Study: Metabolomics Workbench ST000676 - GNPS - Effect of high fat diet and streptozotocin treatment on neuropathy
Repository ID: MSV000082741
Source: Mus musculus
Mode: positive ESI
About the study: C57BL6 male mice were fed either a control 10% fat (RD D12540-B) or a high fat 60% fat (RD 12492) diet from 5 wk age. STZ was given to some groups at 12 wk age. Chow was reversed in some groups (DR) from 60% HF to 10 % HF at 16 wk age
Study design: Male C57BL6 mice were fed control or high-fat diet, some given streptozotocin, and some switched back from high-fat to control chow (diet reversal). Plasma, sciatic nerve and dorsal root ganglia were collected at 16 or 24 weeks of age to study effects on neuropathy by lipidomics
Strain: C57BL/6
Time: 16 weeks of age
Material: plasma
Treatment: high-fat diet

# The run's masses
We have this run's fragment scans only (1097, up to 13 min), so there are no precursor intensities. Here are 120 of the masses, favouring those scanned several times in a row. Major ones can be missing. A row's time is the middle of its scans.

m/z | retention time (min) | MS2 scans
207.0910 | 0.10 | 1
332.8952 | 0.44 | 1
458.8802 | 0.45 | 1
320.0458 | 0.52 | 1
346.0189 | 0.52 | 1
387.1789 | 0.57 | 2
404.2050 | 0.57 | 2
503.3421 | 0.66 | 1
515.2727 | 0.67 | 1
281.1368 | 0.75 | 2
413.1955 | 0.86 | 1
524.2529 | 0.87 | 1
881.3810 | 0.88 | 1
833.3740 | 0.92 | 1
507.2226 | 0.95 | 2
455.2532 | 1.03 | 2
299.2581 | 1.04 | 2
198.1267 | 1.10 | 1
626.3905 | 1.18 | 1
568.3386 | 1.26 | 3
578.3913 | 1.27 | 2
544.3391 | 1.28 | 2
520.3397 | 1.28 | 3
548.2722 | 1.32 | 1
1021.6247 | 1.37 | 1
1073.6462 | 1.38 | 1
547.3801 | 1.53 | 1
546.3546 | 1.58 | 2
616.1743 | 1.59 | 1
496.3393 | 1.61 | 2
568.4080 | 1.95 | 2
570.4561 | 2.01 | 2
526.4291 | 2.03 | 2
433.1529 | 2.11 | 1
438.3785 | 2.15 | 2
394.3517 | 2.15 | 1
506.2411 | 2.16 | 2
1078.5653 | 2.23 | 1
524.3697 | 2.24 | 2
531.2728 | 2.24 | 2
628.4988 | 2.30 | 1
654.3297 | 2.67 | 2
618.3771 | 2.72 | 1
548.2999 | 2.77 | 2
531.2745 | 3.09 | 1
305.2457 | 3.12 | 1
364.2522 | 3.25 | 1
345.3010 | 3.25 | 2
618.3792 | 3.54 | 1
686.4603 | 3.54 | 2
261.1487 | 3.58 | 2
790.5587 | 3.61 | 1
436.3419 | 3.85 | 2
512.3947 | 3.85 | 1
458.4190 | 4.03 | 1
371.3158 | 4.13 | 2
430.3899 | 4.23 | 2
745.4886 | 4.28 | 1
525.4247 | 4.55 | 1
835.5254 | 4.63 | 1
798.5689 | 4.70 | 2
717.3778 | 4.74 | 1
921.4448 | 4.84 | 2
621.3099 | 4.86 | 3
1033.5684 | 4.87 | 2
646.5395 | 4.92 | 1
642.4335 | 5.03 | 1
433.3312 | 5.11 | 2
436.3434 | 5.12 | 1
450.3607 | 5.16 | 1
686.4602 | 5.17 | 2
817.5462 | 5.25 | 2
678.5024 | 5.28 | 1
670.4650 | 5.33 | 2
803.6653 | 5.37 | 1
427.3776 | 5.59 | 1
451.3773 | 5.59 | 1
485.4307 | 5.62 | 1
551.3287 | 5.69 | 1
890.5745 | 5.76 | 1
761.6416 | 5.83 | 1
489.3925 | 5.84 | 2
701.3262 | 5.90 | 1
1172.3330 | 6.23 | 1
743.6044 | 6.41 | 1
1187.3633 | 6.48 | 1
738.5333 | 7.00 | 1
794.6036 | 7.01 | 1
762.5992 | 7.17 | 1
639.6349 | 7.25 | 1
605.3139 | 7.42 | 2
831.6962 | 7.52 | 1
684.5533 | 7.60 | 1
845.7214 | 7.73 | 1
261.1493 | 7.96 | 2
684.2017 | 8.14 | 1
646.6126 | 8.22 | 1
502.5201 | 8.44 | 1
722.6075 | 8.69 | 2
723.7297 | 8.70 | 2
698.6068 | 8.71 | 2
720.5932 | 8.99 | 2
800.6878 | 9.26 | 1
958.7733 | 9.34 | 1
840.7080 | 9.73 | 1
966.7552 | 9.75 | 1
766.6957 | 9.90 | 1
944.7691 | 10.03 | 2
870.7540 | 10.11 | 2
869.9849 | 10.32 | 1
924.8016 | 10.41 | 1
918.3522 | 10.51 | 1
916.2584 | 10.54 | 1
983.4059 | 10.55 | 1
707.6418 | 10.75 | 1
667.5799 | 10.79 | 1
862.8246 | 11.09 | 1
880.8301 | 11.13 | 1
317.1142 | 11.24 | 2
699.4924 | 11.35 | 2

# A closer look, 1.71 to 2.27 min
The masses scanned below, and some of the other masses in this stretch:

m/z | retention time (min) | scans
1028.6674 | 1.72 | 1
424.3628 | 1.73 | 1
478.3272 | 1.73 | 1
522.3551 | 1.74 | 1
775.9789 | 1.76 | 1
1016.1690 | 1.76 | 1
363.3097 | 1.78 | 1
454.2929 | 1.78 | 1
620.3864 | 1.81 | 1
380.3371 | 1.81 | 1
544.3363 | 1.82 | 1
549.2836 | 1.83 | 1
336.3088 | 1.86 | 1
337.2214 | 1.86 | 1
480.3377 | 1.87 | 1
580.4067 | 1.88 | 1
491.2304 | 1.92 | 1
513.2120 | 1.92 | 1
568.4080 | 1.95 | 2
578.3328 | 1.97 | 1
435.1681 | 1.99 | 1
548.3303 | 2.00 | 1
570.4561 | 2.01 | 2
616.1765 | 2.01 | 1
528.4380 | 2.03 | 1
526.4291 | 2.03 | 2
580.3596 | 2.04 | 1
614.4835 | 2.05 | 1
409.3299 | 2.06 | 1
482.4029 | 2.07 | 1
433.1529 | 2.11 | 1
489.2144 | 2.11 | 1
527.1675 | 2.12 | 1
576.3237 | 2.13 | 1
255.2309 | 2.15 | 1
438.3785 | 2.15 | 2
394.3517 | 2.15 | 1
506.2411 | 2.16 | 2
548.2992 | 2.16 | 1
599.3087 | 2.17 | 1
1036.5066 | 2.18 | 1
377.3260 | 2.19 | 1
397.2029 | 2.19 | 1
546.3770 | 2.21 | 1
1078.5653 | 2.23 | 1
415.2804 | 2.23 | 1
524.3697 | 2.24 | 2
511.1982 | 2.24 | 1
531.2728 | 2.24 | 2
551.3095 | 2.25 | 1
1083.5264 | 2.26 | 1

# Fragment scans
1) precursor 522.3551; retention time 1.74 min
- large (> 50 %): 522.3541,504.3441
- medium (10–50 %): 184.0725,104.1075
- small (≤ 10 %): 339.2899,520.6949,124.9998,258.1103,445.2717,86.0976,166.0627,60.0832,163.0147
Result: Level 3: LPC 18:1 | C26H52NO7P | [M+H]+. Double-bond position and branching are not determined.
Annotated peaks:
104.1075 C5H14NO+
124.9998 C2H6O4P+
166.0627 C5H13NO3P+
184.0725 C5H15NO4P+
258.1103 C8H21NO6P+
339.2899 C21H39O3+
445.2717 C23H42O6P+
504.3441 C26H51NO6P+
522.3541 precursor

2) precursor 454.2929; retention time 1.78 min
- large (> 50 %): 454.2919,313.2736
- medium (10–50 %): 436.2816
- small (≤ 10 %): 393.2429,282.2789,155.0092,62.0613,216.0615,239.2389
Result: Lipid LPE 16:0 (C21H44NO7P, [M+H]+), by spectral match. Compound class: lysophosphatidylethanolamine.
Annotated peaks:
216.0615 C5H15NO6P+
282.2789 C18H36NO+
313.2736 C19H37O3+
436.2816 C21H43NO6P+
454.2919 precursor

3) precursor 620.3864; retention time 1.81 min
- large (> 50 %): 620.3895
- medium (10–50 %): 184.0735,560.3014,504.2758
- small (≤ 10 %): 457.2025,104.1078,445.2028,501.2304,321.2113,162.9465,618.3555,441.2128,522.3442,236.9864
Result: Best ion formula, uncertain: C31H59NO9P+.

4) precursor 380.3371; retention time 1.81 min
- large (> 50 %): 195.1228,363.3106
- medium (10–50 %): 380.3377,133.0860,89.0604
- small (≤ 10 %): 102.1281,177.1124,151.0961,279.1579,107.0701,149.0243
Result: Likely 3,6,9,12-Tetraoxatetracosan-1-ol, CCCCCCCCCCCCOCCOCCOCCOCCO or a close isomer (C20H42O5, [M+NH4]+). (p = 0.79). Class: Organooxygen compounds.
Annotated peaks:
195.1228 C8H19O5+
363.3106 C20H43O5+
380.3377 precursor

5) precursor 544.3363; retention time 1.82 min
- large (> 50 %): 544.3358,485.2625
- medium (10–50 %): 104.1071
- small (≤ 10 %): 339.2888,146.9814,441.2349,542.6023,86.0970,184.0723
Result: Comes out with scan 1, and the two masses fit one molecule, C26H52NO7P, as [M+H]+ there and [M+Na]+ here. Tentatively the lipid LPC 18:1 (C26H52NO7P, [M+Na]+). This ion alone may not settle the call. (p = 0.50).
Annotated peaks:
104.1071 C5H14NO+
146.9814 C2H5NaO4P+
485.2625 C23H43NaO7P+
544.3358 precursor

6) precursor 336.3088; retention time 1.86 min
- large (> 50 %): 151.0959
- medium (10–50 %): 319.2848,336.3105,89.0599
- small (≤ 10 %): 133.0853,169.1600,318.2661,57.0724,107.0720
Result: Likely Triethylene Glycol Monododecyl Ether, CCCCCCCCCCCCOCCOCCOCCO or a close isomer (C18H38O4, [M+NH4]+). (p = 0.80). Class: Organooxygen compounds.
Annotated peaks:
151.0959 C6H15O4+
319.2848 C18H39O4+
336.3105 precursor

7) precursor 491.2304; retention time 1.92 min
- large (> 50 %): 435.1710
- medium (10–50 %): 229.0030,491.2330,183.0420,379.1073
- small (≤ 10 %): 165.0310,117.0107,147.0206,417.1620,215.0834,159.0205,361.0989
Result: Best ion formula, uncertain: C23H41O7P2+. (p = 0.59). Class: Benzene and substituted derivatives.
Annotated peaks:
147.0206 C5H8O3P+
165.0310 C5H10O4P+
229.0030 C5H11O6P2+
379.1073 C15H25O7P2+
435.1710 C19H33O7P2+
491.2330 precursor

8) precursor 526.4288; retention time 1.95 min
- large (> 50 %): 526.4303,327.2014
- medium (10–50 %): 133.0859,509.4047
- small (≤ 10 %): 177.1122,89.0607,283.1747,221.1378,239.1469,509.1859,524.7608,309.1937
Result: C27H60NO8+; most likely C27H56O8 as [M+NH4]+. No structure assigned. (p = 0.92). Class: Organooxygen compounds.
Annotated peaks:
283.1747 C12H27O7+
327.2014 C14H31O8+
509.4047 C27H57O8+
526.4303 precursor

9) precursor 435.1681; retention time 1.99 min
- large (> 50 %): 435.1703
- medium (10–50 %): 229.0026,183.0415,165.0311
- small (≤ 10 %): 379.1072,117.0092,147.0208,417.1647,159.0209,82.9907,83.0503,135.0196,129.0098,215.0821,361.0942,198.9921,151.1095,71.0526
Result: C19H33O7P2+; most likely C19H32O7P2 as [M+H]+. No structure assigned. (p = 0.95). Class: Benzene and substituted derivatives.
Possible structures for C19H32O7P2 [M+H]+ (probability):
CC(C)(C)c1ccc(OP2OCC(CO)(COP(O)O)CO2)c(C(C)(C)C)c1 (in silico) 0.20
something else 0.80
Annotated peaks:
147.0208 C5H8O3P+
159.0209 C6H8O3P+
165.0311 C5H10O4P+
229.0026 C5H11O6P2+
379.1072 C15H25O7P2+
435.1703 precursor

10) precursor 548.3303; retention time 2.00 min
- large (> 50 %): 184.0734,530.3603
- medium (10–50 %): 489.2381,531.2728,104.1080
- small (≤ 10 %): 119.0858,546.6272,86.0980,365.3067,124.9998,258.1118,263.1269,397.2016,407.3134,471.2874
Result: Small ions: 119.0858 C9H11+, 104.1080 C5H14NO+. Commonly read as 104.1080 (choline), though other structures fit. No confident formula. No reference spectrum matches.

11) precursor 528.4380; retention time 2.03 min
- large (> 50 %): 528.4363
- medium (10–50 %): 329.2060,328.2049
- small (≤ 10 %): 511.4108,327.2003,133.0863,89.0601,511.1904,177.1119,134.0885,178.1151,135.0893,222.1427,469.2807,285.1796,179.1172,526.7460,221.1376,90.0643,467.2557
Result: Best ion formula, uncertain: C27H60NO8+. What was isolated is the M+2 isotope of that ion.

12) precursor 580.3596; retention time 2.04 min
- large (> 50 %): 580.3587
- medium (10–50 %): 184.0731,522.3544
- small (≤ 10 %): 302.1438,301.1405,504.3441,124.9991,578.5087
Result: Ranked ion formulas (unconfirmed): C28H55NO9P+, score 0.41. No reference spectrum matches.

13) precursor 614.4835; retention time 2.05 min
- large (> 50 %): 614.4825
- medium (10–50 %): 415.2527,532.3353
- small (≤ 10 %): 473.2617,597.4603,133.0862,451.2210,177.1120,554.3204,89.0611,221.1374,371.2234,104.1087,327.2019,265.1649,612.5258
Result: C31H68NO10+; most likely C31H64O10 as [M+NH4]+. No structure assigned. (p = 0.85).
Possible structures for C31H64O10 [M+NH4]+ (probability):
CCCCCCCCCCCCCOCCOCCOCCOCCOCCOCCOCCOCCOCCO 0.17
CC(C)CCCCCCCCCCOCCOCCOCCOCCOCCOCCOCCOCCOCCO 0.07
CCCCCCCCCCCC(C)OCCOCCOCCOCCOCCOCCOCCOCCOCCO (in silico) 0.06
something else 0.70
Annotated peaks:
133.0862 C6H13O3+
177.1120 C8H17O4+
221.1374 C10H21O5+
415.2527 C18H39O10+
597.4603 C31H65O10+
614.4825 precursor

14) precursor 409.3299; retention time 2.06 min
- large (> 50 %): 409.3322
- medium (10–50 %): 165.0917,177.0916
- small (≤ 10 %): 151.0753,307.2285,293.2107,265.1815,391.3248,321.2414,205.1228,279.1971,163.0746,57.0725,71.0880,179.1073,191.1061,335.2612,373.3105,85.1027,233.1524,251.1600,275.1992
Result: Best ion formula, uncertain: C25H45O4+. A better scan would help confirm this. (p = 0.76).
Annotated peaks:
151.0753 C9H11O2+
163.0746 C10H11O2+
165.0917 C10H13O2+
177.0916 C11H13O2+
179.1073 C11H15O2+
191.1061 C12H15O2+
205.1228 C13H17O2+
265.1815 C16H25O3+
279.1971 C17H27O3+
293.2107 C18H29O3+
307.2285 C19H31O3+
321.2414 C20H33O3+
373.3105 C25H41O2+
409.3322 precursor

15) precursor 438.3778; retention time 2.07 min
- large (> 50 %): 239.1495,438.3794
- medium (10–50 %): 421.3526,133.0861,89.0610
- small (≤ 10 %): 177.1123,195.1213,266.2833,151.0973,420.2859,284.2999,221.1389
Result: C23H52NO6+; most likely C23H48O6 as [M+NH4]+. No structure assigned. (p = 0.98). Class: Organooxygen compounds.
Possible structures for C23H48O6 [M+NH4]+ (probability):
2-[2-[2-[2-(2-tridecoxyethoxy)ethoxy]ethoxy]ethoxy]ethanol, CCCCCCCCCCCCCOCCOCCOCCOCCOCCO 0.20
CCCCCCCCCCCC(C)OCCOCCOCCOCCOCCO (in silico) 0.08
CC(C)CC(C)CCCC(C)CCOCCOCCOCCOCCOCCO 0.03
something else 0.69
Annotated peaks:
239.1495 C10H23O6+
421.3526 C23H49O6+
438.3794 precursor

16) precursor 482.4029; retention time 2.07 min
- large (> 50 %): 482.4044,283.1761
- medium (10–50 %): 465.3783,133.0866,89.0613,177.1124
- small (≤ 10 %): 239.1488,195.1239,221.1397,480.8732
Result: C25H56NO7+; most likely C25H52O7 as [M+NH4]+. No structure assigned. (p = 0.94). Class: Organooxygen compounds.
Possible structures for C25H52O7 [M+NH4]+ (probability):
CCCCCCCCCCCCCOCCOCCOCCOCCOCCOCCO 0.22
CCCCCCCCCCCC(C)OCCOCCOCCOCCOCCOCCO (in silico) 0.10
something else 0.68
Annotated peaks:
239.1488 C10H23O6+
283.1761 C12H27O7+
465.3783 C25H53O7+
482.4044 precursor

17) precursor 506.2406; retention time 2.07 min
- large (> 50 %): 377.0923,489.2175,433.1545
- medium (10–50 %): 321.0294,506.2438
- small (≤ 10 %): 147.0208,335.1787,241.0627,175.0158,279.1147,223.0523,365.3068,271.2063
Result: C23H42NO7P2+; most likely C23H38O7P2 as [M+NH4]+. No structure assigned. (p = 0.81).
Possible structures for C23H38O7P2 [M+NH4]+ (probability):
CC(C)(C)c1cc(C(C)(C)C)c(OP2OCC3(CO2)COP(=O)(O)OC3)c(C(C)(C)C)c1 (in silico) 0.18
something else 0.82
Annotated peaks:
147.0208 C5H8O3P+
321.0294 C11H15O7P2+
377.0923 C15H23O7P2+
433.1545 C19H31O7P2+
489.2175 C23H39O7P2+
506.2438 precursor

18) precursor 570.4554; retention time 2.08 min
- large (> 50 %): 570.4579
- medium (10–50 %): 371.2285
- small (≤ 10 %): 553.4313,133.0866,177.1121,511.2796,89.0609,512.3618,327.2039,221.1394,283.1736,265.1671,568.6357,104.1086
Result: C29H64NO9+; most likely C29H60O9 as [M+NH4]+. No structure assigned. (p = 0.96). Class: Organooxygen compounds.
Possible structures for C29H60O9 [M+NH4]+ (probability):
CCCCCCCCCCCC(C)OCCOCCOCCOCCOCCOCCOCCOCCO 0.23
CCCCCCCCCCCCCOCCOCCOCCOCCOCCOCCOCCOCCO 0.06
CCCCCCC(CCCCCC)OCCOCCOCCOCCOCCOCCOCCOCCO (in silico) 0.03
something else 0.68
Annotated peaks:
133.0866 C6H13O3+
177.1121 C8H17O4+
371.2285 C16H35O9+
553.4313 C29H61O9+
570.4579 precursor

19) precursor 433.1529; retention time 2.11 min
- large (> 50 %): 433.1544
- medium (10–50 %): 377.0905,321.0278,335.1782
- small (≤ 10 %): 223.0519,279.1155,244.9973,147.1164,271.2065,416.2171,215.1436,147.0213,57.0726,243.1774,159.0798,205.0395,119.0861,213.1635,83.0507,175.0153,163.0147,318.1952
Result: Mass differences fit C4H8 to 377.0905, H3PO4 to 335.1782. Small ions: 147.1164 C11H15+. Ranked ion formulas (unconfirmed): C24H27NaO4P+, score 0.09. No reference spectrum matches.

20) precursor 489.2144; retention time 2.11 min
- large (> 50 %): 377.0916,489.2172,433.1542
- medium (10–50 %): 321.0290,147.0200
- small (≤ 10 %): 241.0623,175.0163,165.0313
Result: Elutes with scan 17, and together they fit one molecule, C23H38O7P2, as [M+NH4]+ there and [M+H]+ here. That would make the ion C23H39O7P2+.
Annotated peaks:
147.0200 C5H8O3P+
321.0290 C11H15O7P2+
377.0916 C15H23O7P2+
433.1542 C19H31O7P2+
489.2172 precursor

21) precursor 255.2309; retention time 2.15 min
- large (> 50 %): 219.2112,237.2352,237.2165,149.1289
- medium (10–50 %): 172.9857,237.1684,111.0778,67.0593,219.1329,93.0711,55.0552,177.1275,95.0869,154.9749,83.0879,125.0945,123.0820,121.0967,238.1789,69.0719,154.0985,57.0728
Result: Mass differences fit 2 H2O to 219.2112. Small ions: 55.0552 C4H7+. No confident formula. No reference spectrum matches.

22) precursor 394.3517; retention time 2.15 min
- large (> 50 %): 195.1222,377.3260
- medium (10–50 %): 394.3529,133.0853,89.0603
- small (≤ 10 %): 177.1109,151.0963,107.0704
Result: C21H48NO5+; most likely C21H44O5 as [M+NH4]+. No structure assigned. (p = 0.95). Class: Organooxygen compounds.
Possible structures for C21H44O5 [M+NH4]+ (probability):
2-[2-[2-(2-tridecoxyethoxy)ethoxy]ethoxy]ethanol, CCCCCCCCCCCCCOCCOCCOCCOCCO 0.26
2-[2-[2-[2-(11-methyldodecoxy)ethoxy]ethoxy]ethoxy]ethanol, CC(C)CCCCCCCCCCOCCOCCOCCOCCO 0.03
something else 0.71
Annotated peaks:
195.1222 C8H19O5+
377.3260 C21H45O5+
394.3529 precursor

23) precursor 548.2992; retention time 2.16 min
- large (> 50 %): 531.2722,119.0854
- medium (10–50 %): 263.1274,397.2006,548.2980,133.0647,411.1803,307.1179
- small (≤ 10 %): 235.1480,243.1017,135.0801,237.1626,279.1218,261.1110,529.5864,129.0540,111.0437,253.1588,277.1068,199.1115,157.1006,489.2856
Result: C33H42NO6+; most likely C33H38O6 as [M+NH4]+. No structure assigned. (p = 0.89).
Annotated peaks:
119.0854 C9H11+
133.0647 C9H9O+
235.1480 C18H19+
243.1017 C15H15O3+
263.1274 C15H19O4+
307.1179 C16H19O6+
397.2006 C24H29O5+
411.1803 C24H27O6+
531.2722 C33H39O6+
548.2980 precursor

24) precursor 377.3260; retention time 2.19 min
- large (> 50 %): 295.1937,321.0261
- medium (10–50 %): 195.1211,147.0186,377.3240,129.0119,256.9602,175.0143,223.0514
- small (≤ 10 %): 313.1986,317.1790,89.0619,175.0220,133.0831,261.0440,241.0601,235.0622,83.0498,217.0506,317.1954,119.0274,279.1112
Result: Elutes with scan 22, and together they fit one molecule, C21H44O5, as [M+NH4]+ there and [M+H]+ here. The ion is then C21H45O5+.

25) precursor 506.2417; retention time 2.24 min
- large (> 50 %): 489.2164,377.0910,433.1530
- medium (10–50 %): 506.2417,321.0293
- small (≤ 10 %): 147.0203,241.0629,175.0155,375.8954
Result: C23H42NO7P2+; most likely C23H38O7P2 as [M+NH4]+. No structure assigned. (p = 0.81).
Possible structures for C23H38O7P2 [M+NH4]+ (probability):
CC(C)(C)c1cc(C(C)(C)C)c(OP2OCC3(CO2)COP(=O)(O)OC3)c(C(C)(C)C)c1 (in silico) 0.18
something else 0.82
Annotated peaks:
147.0203 C5H8O3P+
321.0293 C11H15O7P2+
377.0910 C15H23O7P2+
433.1530 C19H31O7P2+
489.2164 C23H39O7P2+
506.2417 precursor

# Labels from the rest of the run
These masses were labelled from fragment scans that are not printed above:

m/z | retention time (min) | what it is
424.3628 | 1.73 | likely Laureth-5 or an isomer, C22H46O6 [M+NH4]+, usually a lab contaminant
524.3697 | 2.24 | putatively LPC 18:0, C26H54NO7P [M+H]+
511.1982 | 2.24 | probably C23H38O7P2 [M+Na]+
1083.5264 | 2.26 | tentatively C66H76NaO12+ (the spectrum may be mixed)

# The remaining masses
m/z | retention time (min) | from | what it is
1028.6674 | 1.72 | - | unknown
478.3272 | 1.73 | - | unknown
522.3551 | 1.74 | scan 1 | LPC 18:1, C26H52NO7P [M+H]+
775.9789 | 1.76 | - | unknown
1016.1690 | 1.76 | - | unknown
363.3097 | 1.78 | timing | probably [M+H]+ of the molecule that gives 380.3371 (likely 3,6,9,12-Tetraoxatetracosan-1-ol or an isomer), usually a lab contaminant
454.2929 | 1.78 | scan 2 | putatively LPE 16:0, C21H44NO7P [M+H]+
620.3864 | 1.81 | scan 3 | tentatively C31H59NO9P+
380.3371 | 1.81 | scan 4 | likely 3,6,9,12-Tetraoxatetracosan-1-ol or an isomer, C20H42O5 [M+NH4]+, usually a lab contaminant
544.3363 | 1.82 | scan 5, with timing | probably [M+Na]+ of the molecule that gives 522.3551 (LPC 18:1)
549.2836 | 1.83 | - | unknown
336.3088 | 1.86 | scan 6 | likely Triethylene Glycol Monododecyl Ether or an isomer, C18H38O4 [M+NH4]+, usually a lab contaminant
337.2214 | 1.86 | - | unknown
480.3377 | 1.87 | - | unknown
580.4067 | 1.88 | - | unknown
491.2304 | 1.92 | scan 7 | tentatively C23H41O7P2+
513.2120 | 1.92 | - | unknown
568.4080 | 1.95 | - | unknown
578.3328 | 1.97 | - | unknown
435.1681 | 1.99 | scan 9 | probably C19H32O7P2 [M+H]+
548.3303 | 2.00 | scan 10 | unknown
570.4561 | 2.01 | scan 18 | probably C29H60O9 [M+NH4]+, in a PEG-type series, so probably a contaminant
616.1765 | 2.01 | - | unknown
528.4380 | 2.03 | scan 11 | perhaps an isotope peak of C27H60NO8+
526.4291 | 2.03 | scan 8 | probably C27H56O8 [M+NH4]+, in a PEG-type series, so probably a contaminant
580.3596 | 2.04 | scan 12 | unknown
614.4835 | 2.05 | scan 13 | probably C31H64O10 [M+NH4]+, in a PEG-type series, so probably a contaminant
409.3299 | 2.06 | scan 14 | tentatively C25H45O4+
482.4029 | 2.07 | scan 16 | probably C25H52O7 [M+NH4]+, in a PEG-type series, so probably a contaminant
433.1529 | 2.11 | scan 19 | unknown
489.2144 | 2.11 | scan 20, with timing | probably [M+H]+ of the molecule that gives 506.2411 (C23H38O7P2)
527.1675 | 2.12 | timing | probably [M+K]+ of the molecule that gives 506.2411 (C23H38O7P2)
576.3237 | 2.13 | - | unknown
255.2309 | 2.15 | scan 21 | unknown
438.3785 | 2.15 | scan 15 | probably C23H48O6 [M+NH4]+, in a PEG-type series, so probably a contaminant
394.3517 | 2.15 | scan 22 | probably C21H44O5 [M+NH4]+, in a PEG-type series, so probably a contaminant
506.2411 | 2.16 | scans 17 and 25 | probably C23H38O7P2 [M+NH4]+
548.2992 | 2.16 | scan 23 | probably C33H38O6 [M+NH4]+
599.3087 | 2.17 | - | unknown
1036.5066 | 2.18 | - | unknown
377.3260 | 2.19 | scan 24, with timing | probably [M+H]+ of the molecule that gives 394.3517 (C21H44O5), in a PEG-type series, so probably a contaminant
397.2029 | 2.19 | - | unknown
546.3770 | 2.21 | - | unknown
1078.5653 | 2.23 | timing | probably [2M+NH4]+ of the molecule that gives 548.2992 (C33H38O6)
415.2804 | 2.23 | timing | probably [M+K]+ of the molecule that gives 394.3517 (C21H44O5), in a PEG-type series, so probably a contaminant
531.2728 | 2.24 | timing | probably [M+H]+ of the molecule that gives 548.2992 (C33H38O6)
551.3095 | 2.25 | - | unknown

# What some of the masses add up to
- At 1.74 min, 2 masses probably come from one molecule, LPC 18:1 (C26H52NO7P): 522.3551 [M+H]+ and 544.3363 [M+Na]+.
- At 1.81 min, 2 masses probably come from one molecule, likely 3,6,9,12-Tetraoxatetracosan-1-ol or an isomer (C20H42O5), usually a lab contaminant: 380.3371 [M+NH4]+ and 363.3097 [M+H]+.
- At 2.15 min, 3 masses probably come from one molecule, C21H44O5, in a PEG-type series, so probably a contaminant: 394.3517 [M+NH4]+, 377.3260 [M+H]+ and 415.2804 [M+K]+.
- At 2.16 min, 3 masses probably come from one molecule, C23H38O7P2: 506.2411 [M+NH4]+, 489.2144 [M+H]+ and 527.1675 [M+K]+.
- At 2.16 min, 3 masses probably come from one molecule, C33H38O6: 548.2992 [M+NH4]+, 531.2728 [M+H]+ and 1078.5653 [2M+NH4]+.